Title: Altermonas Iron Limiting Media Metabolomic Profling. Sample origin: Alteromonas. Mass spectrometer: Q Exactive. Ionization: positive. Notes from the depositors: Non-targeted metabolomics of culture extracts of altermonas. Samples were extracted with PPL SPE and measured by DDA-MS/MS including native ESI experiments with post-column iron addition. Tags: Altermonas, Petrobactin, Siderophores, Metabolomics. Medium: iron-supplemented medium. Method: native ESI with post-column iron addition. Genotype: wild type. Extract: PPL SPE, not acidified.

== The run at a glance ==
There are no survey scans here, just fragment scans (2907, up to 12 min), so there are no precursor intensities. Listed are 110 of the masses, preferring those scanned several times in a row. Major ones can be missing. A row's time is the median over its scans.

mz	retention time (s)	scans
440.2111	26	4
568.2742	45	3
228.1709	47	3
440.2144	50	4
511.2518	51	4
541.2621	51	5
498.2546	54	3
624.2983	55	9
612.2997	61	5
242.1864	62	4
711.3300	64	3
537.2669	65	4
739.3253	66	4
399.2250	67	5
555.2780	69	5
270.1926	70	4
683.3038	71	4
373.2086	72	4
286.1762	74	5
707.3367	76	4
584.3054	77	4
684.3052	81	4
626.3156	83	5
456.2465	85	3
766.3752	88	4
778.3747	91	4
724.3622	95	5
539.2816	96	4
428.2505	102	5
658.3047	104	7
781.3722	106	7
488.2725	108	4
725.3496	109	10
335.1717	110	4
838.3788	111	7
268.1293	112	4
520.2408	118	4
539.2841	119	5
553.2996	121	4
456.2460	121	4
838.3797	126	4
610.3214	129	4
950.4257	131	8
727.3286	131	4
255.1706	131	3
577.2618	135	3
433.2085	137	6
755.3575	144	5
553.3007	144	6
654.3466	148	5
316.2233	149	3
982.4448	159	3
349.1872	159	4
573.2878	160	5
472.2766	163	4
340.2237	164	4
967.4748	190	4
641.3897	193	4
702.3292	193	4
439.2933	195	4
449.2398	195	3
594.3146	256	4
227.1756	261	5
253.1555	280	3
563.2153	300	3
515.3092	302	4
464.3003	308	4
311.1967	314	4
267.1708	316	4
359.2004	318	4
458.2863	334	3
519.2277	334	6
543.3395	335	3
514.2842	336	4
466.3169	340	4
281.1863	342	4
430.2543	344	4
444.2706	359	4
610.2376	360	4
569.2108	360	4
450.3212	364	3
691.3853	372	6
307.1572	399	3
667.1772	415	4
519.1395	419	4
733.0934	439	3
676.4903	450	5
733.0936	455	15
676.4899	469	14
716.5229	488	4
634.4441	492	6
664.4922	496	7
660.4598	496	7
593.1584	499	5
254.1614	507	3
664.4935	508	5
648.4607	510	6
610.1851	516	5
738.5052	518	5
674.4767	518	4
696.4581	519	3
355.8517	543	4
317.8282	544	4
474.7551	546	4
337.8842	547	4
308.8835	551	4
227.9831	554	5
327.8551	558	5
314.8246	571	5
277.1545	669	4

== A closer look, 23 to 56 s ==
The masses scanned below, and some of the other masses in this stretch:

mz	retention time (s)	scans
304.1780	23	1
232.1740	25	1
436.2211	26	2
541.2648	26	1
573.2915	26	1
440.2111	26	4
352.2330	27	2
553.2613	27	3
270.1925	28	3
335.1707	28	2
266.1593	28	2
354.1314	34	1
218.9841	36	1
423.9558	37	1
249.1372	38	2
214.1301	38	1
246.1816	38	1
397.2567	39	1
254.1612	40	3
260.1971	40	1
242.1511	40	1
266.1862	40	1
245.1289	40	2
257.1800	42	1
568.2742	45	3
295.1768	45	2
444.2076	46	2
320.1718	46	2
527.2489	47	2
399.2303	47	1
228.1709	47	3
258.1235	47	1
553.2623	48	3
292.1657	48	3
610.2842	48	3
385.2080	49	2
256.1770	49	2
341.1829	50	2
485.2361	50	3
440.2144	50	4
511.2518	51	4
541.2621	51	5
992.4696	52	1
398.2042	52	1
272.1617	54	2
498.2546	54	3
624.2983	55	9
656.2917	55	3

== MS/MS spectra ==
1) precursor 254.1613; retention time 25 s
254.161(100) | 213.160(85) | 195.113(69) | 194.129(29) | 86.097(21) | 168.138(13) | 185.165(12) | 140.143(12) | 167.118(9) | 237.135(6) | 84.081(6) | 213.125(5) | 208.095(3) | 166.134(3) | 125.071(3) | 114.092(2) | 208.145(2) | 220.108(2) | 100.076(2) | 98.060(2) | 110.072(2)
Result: Ion formula probably C11H20N5O2+.
Peak assignments: m/z 84.081 C5H10N+ (C6H10N4O2 lost); m/z 86.097 C5H12N+ (C6H8N4O2 lost); m/z 140.143 C9H18N+ (C2H2N4O2 lost); m/z 167.118 C9H15N2O+ (C2H5N3O lost); m/z 194.129 C10H16N3O+ (CH4N2O lost); m/z 195.113 C10H15N2O2+ (CH5N3 lost); m/z 237.135 C11H17N4O2+ (NH3 lost); m/z 254.161 C11H20N5O2+ precursor
Ranked candidates for C11H19N5O2 [M+H]+: 0.30 Verpacamide A, NC(N)=NCCCC1NC(=O)C2CCCN2C1=O; 0.70 none of these

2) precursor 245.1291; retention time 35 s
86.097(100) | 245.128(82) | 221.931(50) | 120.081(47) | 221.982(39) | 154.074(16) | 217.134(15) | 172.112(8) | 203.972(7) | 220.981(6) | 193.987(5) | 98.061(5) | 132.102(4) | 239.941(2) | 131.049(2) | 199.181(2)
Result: [M+H]+ of C14H16N2O2; probably cyclo(L-Phe-D-Pro), O=C1NC(Cc2ccccc2)C(=O)N2CCCC12 or a near isomer. Class: Carboxylic acids and derivatives.
Peak assignments: m/z 86.097 C5H12N+ (C9H5NO2 lost); m/z 98.061 C5H8NO+ (C9H9NO lost); m/z 120.081 C8H10N+ (C6H7NO2 lost); m/z 154.074 C7H10N2O2+•; m/z 172.112 C12H14N+ (C2H3NO2 lost); m/z 217.134 C13H17N2O+ (CO lost); m/z 245.128 C14H17N2O2+ precursor

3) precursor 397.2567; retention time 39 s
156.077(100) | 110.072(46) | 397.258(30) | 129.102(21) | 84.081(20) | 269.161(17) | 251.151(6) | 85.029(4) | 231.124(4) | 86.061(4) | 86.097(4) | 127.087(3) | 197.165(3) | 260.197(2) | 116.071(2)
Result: [M+H]+ of C18H32N6O4; a weak lead is CC(C)CC(NC(=O)C(N)CCCCN)C(=O)NC(Cc1cnc[nH]1)C(=O)O or something close to it. Class: Polypeptides.
Peak assignments: m/z 84.081 C5H10N+; m/z 85.029 C4H5O2+; m/z 86.061 C4H8NO+; m/z 110.072 C5H8N3+; m/z 129.102 C6H13N2O+; m/z 156.077 C6H10N3O2+; m/z 251.151 C12H19N4O2+ (C6H14N2O2 lost); m/z 269.161 C12H21N4O3+ (C6H12N2O lost); m/z 397.258 C18H33N6O4+ precursor
Ranked candidates for C18H32N6O4 [M+H]+: 0.14 CC(C)CC(NC(=O)C(N)CCCCN)C(=O)NC(Cc1cnc[nH]1)C(=O)O; 0.12 CCC(C)C(NC(=O)C(N)CCCCN)C(=O)NC(Cc1cnc[nH]1)C(=O)O; 0.74 none of these

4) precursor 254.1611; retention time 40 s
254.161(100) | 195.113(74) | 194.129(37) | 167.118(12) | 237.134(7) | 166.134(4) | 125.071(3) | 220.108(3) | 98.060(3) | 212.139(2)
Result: [M+H]+ of C11H19N5O2; a weak lead is Verpacamide A, NC(N)=NCCCC1NC(=O)C2CCCN2C1=O or something close to it.
Peak assignments: m/z 125.071 C6H9N2O+ (C5H11N3O lost); m/z 166.134 C9H16N3+ (C2H4N2O2 lost); m/z 167.118 C9H15N2O+ (C2H5N3O lost); m/z 194.129 C10H16N3O+ (CH4N2O lost); m/z 195.113 C10H15N2O2+ (CH5N3 lost); m/z 237.134 C11H17N4O2+ (NH3 lost); m/z 254.161 C11H20N5O2+ precursor

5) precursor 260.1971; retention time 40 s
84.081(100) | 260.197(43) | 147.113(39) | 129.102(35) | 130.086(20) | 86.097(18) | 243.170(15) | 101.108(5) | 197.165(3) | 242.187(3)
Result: Level 2: H-Lys-Leu-OH | C12H25N3O3 | [M+H]+ | CC(C)CC(NC(=O)C(N)CCCCN)C(=O)O The spectrum does not separate it from Lysyl-Isoleucine (CCC(C)C(NC(=O)C(N)CCCCN)C(=O)O). Class: Organic acids and derivatives > Carboxylic acids and derivatives.
Peak assignments: m/z 84.081 C5H10N+ (C7H16N2O3 lost); m/z 86.097 C5H12N+ (C7H14N2O3 lost); m/z 101.108 C5H13N2+ (C7H13NO3 lost); m/z 129.102 C6H13N2O+ (C6H13NO2 lost); m/z 130.086 C6H12NO2+ (C6H14N2O lost); m/z 147.113 C6H15N2O2+ (C6H11NO lost); m/z 197.165 C11H21N2O+ (CH5NO2 lost); m/z 242.187 C12H24N3O2+ (H2O lost); m/z 243.170 C12H23N2O3+ (NH3 lost); m/z 260.197 C12H26N3O3+ precursor

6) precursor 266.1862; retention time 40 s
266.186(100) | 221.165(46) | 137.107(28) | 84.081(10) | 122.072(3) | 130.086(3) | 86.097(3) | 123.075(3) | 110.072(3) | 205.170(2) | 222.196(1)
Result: Losses from the precursor: CH3NO to 221.165. Candidate ion formulas, none certain: C14H24N3O2+, score 0.90. Top candidate: [M+H]+ of C14H23N3O2. Assuming C14H24N3O2+: peaks explained: 221.165 C13H21N2O+, 205.170 C13H21N2+, 137.107 C8H13N2+, 130.086 C6H12NO2+, 122.072 C6H8N3+, 110.072 C5H8N3+, 86.097 C5H12N+, 84.081 C5H10N+. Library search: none.

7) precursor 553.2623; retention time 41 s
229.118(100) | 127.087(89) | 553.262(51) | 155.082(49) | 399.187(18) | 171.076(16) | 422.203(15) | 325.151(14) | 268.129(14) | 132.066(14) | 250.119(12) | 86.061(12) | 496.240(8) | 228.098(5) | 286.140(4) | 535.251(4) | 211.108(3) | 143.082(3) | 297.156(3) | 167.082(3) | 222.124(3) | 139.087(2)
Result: [M+H]+ of C24H36N6O9; a weak lead is NCC(=O)N1CCCC1C(=O)N1CC(O)CC1C(=O)NCC(=O)N1CCCC1C(=O)N1CC(O)CC1C(=O)O or something close to it. Class: Carboxylic acids and derivatives.
Peak assignments: m/z 86.061 C4H8NO+; m/z 127.087 C6H11N2O+; m/z 132.066 C5H10NO3+; m/z 155.082 C7H11N2O2+; m/z 171.076 C7H11N2O3+; m/z 228.098 C9H14N3O4+; m/z 229.118 C10H17N2O4+; m/z 250.119 C12H16N3O3+; m/z 268.129 C12H18N3O4+; m/z 286.140 C12H20N3O5+; m/z 399.187 C17H27N4O7+ (C7H10N2O2 lost); m/z 422.203 C19H28N5O6+ (C5H9NO3 lost); m/z 496.240 C22H34N5O8+ (C2H3NO lost); m/z 553.262 C24H37N6O9+ precursor

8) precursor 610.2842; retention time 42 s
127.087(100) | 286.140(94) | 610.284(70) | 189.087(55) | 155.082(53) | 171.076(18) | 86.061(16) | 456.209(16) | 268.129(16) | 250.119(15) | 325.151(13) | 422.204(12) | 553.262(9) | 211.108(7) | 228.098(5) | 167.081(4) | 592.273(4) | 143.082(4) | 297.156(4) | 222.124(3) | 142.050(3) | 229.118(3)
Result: [M+H]+ of C26H39N7O10; a weak lead is NCC(=O)N1CCCC1C(=O)N1CC(O)CC1C(=O)NCC(=O)N1CCCC1C(=O)N1CC(O)CC1C(=O)NCC(=O)O or something close to it.
Peak assignments: m/z 86.061 C4H8NO+; m/z 127.087 C6H11N2O+; m/z 155.082 C7H11N2O2+; m/z 171.076 C7H11N2O3+; m/z 189.087 C7H13N2O4+; m/z 211.108 C10H15N2O3+; m/z 228.098 C9H14N3O4+; m/z 250.119 C12H16N3O3+; m/z 268.129 C12H18N3O4+; m/z 286.140 C12H20N3O5+; m/z 456.209 C19H30N5O8+ (C7H10N2O2 lost); m/z 553.262 C24H37N6O9+ (C2H3NO lost); m/z 610.284 C26H40N7O10+ precursor

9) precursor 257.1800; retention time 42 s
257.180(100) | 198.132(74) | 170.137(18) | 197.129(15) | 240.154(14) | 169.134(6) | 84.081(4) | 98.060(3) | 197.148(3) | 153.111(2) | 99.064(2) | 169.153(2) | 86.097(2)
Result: Ion formula probably C11H22N5O2+. What was isolated is the M+1 isotope of that ion.

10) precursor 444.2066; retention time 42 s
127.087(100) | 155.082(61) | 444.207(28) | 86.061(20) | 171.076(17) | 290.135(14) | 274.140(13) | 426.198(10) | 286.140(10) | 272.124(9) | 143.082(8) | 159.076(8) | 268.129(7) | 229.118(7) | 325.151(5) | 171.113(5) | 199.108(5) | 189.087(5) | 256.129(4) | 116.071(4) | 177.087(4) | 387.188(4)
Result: Likely formula C18H29N5O8 ([M+H]+, ion C18H30N5O8+).
Peak assignments: m/z 86.061 C4H8NO+; m/z 127.087 C6H11N2O+; m/z 143.082 C6H11N2O2+; m/z 155.082 C7H11N2O2+; m/z 159.076 C6H11N2O3+; m/z 171.076 C7H11N2O3+; m/z 171.113 C8H15N2O2+; m/z 189.087 C7H13N2O4+; m/z 199.108 C9H15N2O3+; m/z 229.118 C10H17N2O4+; m/z 256.129 C11H18N3O4+ (C7H12N2O4 lost); m/z 268.129 C12H18N3O4+ (C6H12N2O4 lost); m/z 272.124 C11H18N3O5+ (C7H12N2O3 lost); m/z 274.140 C11H20N3O5+ (C7H10N2O3 lost); m/z 286.140 C12H20N3O5+ (C6H10N2O3 lost); m/z 290.135 C11H20N3O6+ (C7H10N2O2 lost); m/z 325.151 C14H21N4O5+ (C4H9NO3 lost); m/z 426.198 C18H28N5O7+ (H2O lost); m/z 444.207 C18H30N5O8+ precursor

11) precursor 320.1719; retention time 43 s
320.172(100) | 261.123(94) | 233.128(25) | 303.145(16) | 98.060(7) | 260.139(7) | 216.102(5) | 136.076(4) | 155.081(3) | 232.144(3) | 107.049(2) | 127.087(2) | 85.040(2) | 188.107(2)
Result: [M+H]+ of C15H21N5O3; probably N=C(N)NCCCC1NC(=O)C(Cc2ccc(O)cc2)NC1=O or a near isomer. Class: Carboxylic acids and derivatives.
Peak assignments: m/z 98.060 C5H8NO+; m/z 216.102 C13H14NO2+ (C2H8N4O lost); m/z 233.128 C13H17N2O2+ (C2H5N3O lost); m/z 260.139 C14H18N3O2+ (CH4N2O lost); m/z 261.123 C14H17N2O3+ (CH5N3 lost); m/z 303.145 C15H19N4O3+ (NH3 lost); m/z 320.172 C15H22N5O3+ precursor

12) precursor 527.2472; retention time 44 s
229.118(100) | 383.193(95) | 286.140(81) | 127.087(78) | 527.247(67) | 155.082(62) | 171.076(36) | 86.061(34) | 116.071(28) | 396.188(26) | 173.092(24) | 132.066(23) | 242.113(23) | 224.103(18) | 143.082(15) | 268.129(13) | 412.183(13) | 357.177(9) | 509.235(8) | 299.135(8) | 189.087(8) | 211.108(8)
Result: Likely formula C22H34N6O9 ([M+H]+, ion C22H35N6O9+). A better scan would help confirm this.
Peak assignments: m/z 86.061 C4H8NO+; m/z 116.071 C5H10NO2+; m/z 127.087 C6H11N2O+; m/z 132.066 C5H10NO3+; m/z 143.082 C6H11N2O2+; m/z 155.082 C7H11N2O2+; m/z 171.076 C7H11N2O3+; m/z 173.092 C7H13N2O3+; m/z 189.087 C7H13N2O4+; m/z 211.108 C10H15N2O3+; m/z 224.103 C10H14N3O3+; m/z 229.118 C10H17N2O4+; m/z 242.113 C10H16N3O4+; m/z 268.129 C12H18N3O4+; m/z 286.140 C12H20N3O5+; m/z 357.177 C15H25N4O6+ (C7H10N2O3 lost); m/z 383.193 C17H27N4O6+ (C5H8N2O3 lost); m/z 396.188 C17H26N5O6+ (C5H9NO3 lost); m/z 412.183 C17H26N5O7+ (C5H9NO2 lost); m/z 509.235 C22H33N6O8+ (H2O lost); m/z 527.247 C22H35N6O9+ precursor

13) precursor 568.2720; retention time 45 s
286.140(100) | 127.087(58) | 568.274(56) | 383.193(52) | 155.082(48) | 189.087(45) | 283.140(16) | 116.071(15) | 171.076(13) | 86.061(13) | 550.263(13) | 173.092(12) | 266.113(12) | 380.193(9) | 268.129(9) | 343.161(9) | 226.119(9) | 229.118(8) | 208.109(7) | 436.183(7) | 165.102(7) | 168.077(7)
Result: Likely formula C24H37N7O9 ([M+H]+, ion C24H38N7O9+).
Peak assignments: m/z 86.061 C4H8NO+; m/z 116.071 C5H10NO2+; m/z 127.087 C6H11N2O+; m/z 155.082 C7H11N2O2+; m/z 165.102 C9H13N2O+; m/z 168.077 C7H10N3O2+; m/z 171.076 C7H11N2O3+; m/z 173.092 C7H13N2O3+; m/z 189.087 C7H13N2O4+; m/z 208.109 C10H14N3O2+; m/z 226.119 C10H16N3O3+; m/z 229.118 C10H17N2O4+; m/z 266.113 C12H16N3O4+; m/z 268.129 C12H18N3O4+; m/z 286.140 C12H20N3O5+; m/z 343.161 C14H23N4O6+; m/z 383.193 C17H27N4O6+ (C7H11N3O3 lost); m/z 436.183 C19H26N5O7+ (C5H12N2O2 lost); m/z 550.263 C24H36N7O8+ (H2O lost); m/z 568.274 C24H38N7O9+ precursor
Ranked candidates for C24H37N7O9 [M+H]+: 0.19 CC(NC(=O)C1CCCN1C(=O)CN)C(=O)NCC(=O)N1CCCC1C(=O)N1CC(O)CC1C(=O)NCC(=O)O; 0.81 none of these

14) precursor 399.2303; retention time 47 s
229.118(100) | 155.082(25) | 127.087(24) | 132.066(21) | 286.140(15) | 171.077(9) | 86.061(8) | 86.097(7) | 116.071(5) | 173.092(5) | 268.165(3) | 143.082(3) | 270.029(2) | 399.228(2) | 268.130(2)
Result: Fragments with one fitting formula: 173.092 C7H13N2O3+, 171.077 C7H11N2O3+, 155.082 C7H11N2O2+, 132.066 C5H10NO3+, 127.087 C6H11N2O+, 116.071 C5H10NO2+, 86.097 C5H12N+, 86.061 C4H8NO+. Candidate ion formulas, none certain: C20H35N2O4S+, score 0.09. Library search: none.

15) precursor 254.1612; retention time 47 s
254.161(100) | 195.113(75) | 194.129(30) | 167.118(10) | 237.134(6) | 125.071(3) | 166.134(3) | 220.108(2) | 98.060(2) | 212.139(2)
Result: [M+H]+ of C11H19N5O2; a weak lead is Verpacamide A, NC(N)=NCCCC1NC(=O)C2CCCN2C1=O or something close to it. Class: Carboxylic acids and derivatives.
Peak assignments: m/z 125.071 C6H9N2O+ (C5H11N3O lost); m/z 166.134 C9H16N3+ (C2H4N2O2 lost); m/z 167.118 C9H15N2O+ (C2H5N3O lost); m/z 194.129 C10H16N3O+ (CH4N2O lost); m/z 195.113 C10H15N2O2+ (CH5N3 lost); m/z 237.134 C11H17N4O2+ (NH3 lost); m/z 254.161 C11H20N5O2+ precursor

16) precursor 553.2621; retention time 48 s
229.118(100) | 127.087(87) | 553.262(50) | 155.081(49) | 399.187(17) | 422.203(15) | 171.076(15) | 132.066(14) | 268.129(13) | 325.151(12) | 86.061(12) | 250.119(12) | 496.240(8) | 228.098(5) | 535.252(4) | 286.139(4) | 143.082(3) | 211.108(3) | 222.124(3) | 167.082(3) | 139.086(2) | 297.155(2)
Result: [M+H]+ of C24H36N6O9; a weak lead is NCC(=O)N1CCCC1C(=O)N1CC(O)CC1C(=O)NCC(=O)N1CCCC1C(=O)N1CC(O)CC1C(=O)O or something close to it.
Peak assignments: m/z 86.061 C4H8NO+; m/z 127.087 C6H11N2O+; m/z 132.066 C5H10NO3+; m/z 155.081 C7H11N2O2+; m/z 171.076 C7H11N2O3+; m/z 228.098 C9H14N3O4+; m/z 229.118 C10H17N2O4+; m/z 250.119 C12H16N3O3+; m/z 268.129 C12H18N3O4+; m/z 399.187 C17H27N4O7+ (C7H10N2O2 lost); m/z 422.203 C19H28N5O6+ (C5H9NO3 lost); m/z 496.240 C22H34N5O8+ (C2H3NO lost); m/z 553.262 C24H37N6O9+ precursor

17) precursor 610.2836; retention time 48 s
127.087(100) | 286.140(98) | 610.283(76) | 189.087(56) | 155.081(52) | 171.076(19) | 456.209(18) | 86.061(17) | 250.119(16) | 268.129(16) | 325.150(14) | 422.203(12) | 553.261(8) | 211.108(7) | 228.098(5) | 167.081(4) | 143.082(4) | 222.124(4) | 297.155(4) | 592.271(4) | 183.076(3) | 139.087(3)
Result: [M+H]+ of C26H39N7O10; a weak lead is NCC(=O)N1CCCC1C(=O)N1CC(O)CC1C(=O)NCC(=O)N1CCCC1C(=O)N1CC(O)CC1C(=O)NCC(=O)O or something close to it.
Peak assignments: m/z 86.061 C4H8NO+; m/z 127.087 C6H11N2O+; m/z 155.081 C7H11N2O2+; m/z 167.081 C8H11N2O2+; m/z 171.076 C7H11N2O3+; m/z 189.087 C7H13N2O4+; m/z 211.108 C10H15N2O3+; m/z 228.098 C9H14N3O4+; m/z 250.119 C12H16N3O3+; m/z 268.129 C12H18N3O4+; m/z 286.140 C12H20N3O5+; m/z 456.209 C19H30N5O8+ (C7H10N2O2 lost); m/z 553.261 C24H37N6O9+ (C2H3NO lost); m/z 610.283 C26H40N7O10+ precursor

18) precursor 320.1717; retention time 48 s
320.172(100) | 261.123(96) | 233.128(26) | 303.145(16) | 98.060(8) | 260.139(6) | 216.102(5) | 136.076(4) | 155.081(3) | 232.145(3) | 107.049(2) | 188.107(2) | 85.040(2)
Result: [M+H]+ of C15H21N5O3; probably N=C(N)NCCCC1NC(=O)C(Cc2ccc(O)cc2)NC1=O or a near isomer.
Peak assignments: m/z 98.060 C5H8NO+; m/z 136.076 C8H10NO+ (C7H12N4O2 lost); m/z 216.102 C13H14NO2+ (C2H8N4O lost); m/z 233.128 C13H17N2O2+ (C2H5N3O lost); m/z 260.139 C14H18N3O2+ (CH4N2O lost); m/z 261.123 C14H17N2O3+ (CH5N3 lost); m/z 303.145 C15H19N4O3+ (NH3 lost); m/z 320.172 C15H22N5O3+ precursor

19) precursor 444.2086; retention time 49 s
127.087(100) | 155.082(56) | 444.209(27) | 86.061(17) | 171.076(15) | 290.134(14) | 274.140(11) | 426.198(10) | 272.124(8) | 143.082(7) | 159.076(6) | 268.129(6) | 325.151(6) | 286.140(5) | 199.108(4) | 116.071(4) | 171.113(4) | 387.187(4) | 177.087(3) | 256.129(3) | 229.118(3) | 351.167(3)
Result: Likely formula C18H29N5O8 ([M+H]+, ion C18H30N5O8+).
Peak assignments: m/z 86.061 C4H8NO+; m/z 127.087 C6H11N2O+; m/z 143.082 C6H11N2O2+; m/z 155.082 C7H11N2O2+; m/z 159.076 C6H11N2O3+; m/z 171.076 C7H11N2O3+; m/z 199.108 C9H15N2O3+; m/z 268.129 C12H18N3O4+ (C6H12N2O4 lost); m/z 272.124 C11H18N3O5+ (C7H12N2O3 lost); m/z 274.140 C11H20N3O5+ (C7H10N2O3 lost); m/z 286.140 C12H20N3O5+ (C6H10N2O3 lost); m/z 290.134 C11H20N3O6+ (C7H10N2O2 lost); m/z 325.151 C14H21N4O5+ (C4H9NO3 lost); m/z 426.198 C18H28N5O7+ (H2O lost); m/z 444.209 C18H30N5O8+ precursor

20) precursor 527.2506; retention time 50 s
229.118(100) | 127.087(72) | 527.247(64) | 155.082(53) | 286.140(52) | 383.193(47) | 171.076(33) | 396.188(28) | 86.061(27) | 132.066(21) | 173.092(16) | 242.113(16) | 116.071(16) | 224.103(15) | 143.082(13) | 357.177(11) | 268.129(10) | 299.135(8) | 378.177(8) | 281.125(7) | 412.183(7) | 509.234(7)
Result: Fragments with one fitting formula: 173.092 C7H13N2O3+, 171.076 C7H11N2O3+, 143.082 C6H11N2O2+, 132.066 C5H10NO3+, 127.087 C6H11N2O+, 116.071 C5H10NO2+, 86.061 C4H8NO+. Candidate ion formulas, none certain: C27H35N4O7+, score 0.09. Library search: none.

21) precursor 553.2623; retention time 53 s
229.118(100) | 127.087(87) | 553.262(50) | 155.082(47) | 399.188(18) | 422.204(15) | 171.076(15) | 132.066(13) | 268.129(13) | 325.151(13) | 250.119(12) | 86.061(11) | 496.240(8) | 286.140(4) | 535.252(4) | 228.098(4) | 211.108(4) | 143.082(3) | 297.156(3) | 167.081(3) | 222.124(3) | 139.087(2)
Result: [M+H]+ of C24H36N6O9; a weak lead is NCC(=O)N1CCCC1C(=O)N1CC(O)CC1C(=O)NCC(=O)N1CCCC1C(=O)N1CC(O)CC1C(=O)O or something close to it. Class: Carboxylic acids and derivatives.
Peak assignments: m/z 86.061 C4H8NO+; m/z 127.087 C6H11N2O+; m/z 132.066 C5H10NO3+; m/z 155.082 C7H11N2O2+; m/z 171.076 C7H11N2O3+; m/z 229.118 C10H17N2O4+; m/z 250.119 C12H16N3O3+; m/z 268.129 C12H18N3O4+; m/z 286.140 C12H20N3O5+; m/z 399.188 C17H27N4O7+ (C7H10N2O2 lost); m/z 422.204 C19H28N5O6+ (C5H9NO3 lost); m/z 496.240 C22H34N5O8+ (C2H3NO lost); m/z 553.262 C24H37N6O9+ precursor

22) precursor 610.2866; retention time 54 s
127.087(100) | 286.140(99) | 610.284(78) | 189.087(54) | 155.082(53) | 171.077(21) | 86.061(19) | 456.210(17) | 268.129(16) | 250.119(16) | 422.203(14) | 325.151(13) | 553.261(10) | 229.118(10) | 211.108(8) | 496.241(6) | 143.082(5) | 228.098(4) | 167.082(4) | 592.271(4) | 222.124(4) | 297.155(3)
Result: [M+H]+ of C26H39N7O10; a weak lead is NCC(=O)N1CCCC1C(=O)N1CC(O)CC1C(=O)NCC(=O)N1CCCC1C(=O)N1CC(O)CC1C(=O)NCC(=O)O or something close to it.
Peak assignments: m/z 86.061 C4H8NO+; m/z 127.087 C6H11N2O+; m/z 143.082 C6H11N2O2+; m/z 155.082 C7H11N2O2+; m/z 167.082 C8H11N2O2+; m/z 171.077 C7H11N2O3+; m/z 189.087 C7H13N2O4+; m/z 211.108 C10H15N2O3+; m/z 228.098 C9H14N3O4+; m/z 229.118 C10H17N2O4+; m/z 250.119 C12H16N3O3+; m/z 268.129 C12H18N3O4+; m/z 286.140 C12H20N3O5+; m/z 456.210 C19H30N5O8+ (C7H10N2O2 lost); m/z 496.241 C22H34N5O8+ (C4H6N2O2 lost); m/z 553.261 C24H37N6O9+ (C2H3NO lost); m/z 592.271 C26H38N7O9+ (H2O lost); m/z 610.284 C26H40N7O10+ precursor

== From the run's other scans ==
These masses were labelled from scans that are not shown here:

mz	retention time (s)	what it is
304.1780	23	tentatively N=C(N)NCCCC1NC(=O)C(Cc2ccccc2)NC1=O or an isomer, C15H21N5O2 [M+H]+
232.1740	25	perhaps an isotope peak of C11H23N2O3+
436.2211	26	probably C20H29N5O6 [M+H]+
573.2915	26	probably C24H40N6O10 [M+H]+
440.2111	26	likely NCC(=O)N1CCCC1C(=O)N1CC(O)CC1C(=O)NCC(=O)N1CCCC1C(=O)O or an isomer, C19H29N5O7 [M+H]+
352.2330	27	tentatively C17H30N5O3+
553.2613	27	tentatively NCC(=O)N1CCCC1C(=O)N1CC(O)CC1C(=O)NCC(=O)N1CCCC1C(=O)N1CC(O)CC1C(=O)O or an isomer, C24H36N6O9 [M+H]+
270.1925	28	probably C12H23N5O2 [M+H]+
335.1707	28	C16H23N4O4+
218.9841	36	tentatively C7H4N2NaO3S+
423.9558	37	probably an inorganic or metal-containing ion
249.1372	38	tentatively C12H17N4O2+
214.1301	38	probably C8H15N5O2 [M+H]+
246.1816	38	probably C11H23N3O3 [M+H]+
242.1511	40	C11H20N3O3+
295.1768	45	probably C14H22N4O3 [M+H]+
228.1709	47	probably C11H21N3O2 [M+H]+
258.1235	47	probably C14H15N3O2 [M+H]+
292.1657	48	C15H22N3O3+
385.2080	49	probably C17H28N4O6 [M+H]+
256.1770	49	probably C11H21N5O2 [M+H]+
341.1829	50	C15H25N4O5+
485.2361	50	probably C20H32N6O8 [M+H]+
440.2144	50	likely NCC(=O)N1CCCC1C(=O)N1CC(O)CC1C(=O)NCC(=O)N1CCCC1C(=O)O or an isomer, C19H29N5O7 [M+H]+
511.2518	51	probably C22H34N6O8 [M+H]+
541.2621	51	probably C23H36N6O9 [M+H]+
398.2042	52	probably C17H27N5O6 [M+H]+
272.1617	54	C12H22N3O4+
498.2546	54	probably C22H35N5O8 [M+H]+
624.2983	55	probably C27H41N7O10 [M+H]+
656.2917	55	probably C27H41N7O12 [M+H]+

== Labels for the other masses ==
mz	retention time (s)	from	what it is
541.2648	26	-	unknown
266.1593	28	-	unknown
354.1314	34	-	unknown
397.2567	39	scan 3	tentatively CC(C)CC(NC(=O)C(N)CCCCN)C(=O)NC(Cc1cnc[nH]1)C(=O)O or an isomer, C18H32N6O4 [M+H]+
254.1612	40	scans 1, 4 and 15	tentatively Verpacamide A or an isomer, C11H19N5O2 [M+H]+
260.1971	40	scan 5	putatively H-Lys-Leu-OH or an isomer, C12H25N3O3 [M+H]+
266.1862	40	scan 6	unknown
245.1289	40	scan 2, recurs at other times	likely cyclo(L-Phe-D-Pro) or an isomer, C14H16N2O2 [M+H]+ (perhaps background, or a peak's tail)
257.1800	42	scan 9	perhaps an isotope peak of C11H22N5O2+
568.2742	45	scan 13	probably C24H37N7O9 [M+H]+
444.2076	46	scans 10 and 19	probably C18H29N5O8 [M+H]+
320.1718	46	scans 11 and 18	likely N=C(N)NCCCC1NC(=O)C(Cc2ccc(O)cc2)NC1=O or an isomer, C15H21N5O3 [M+H]+
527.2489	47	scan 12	probably C22H34N6O9 [M+H]+
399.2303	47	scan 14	unknown
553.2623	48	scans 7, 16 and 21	tentatively NCC(=O)N1CCCC1C(=O)N1CC(O)CC1C(=O)NCC(=O)N1CCCC1C(=O)N1CC(O)CC1C(=O)O or an isomer, C24H36N6O9 [M+H]+
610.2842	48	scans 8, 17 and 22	tentatively NCC(=O)N1CCCC1C(=O)N1CC(O)CC1C(=O)NCC(=O)N1CCCC1C(=O)N1CC(O)CC1C(=O)NCC(=O)O or an isomer, C26H39N7O10 [M+H]+
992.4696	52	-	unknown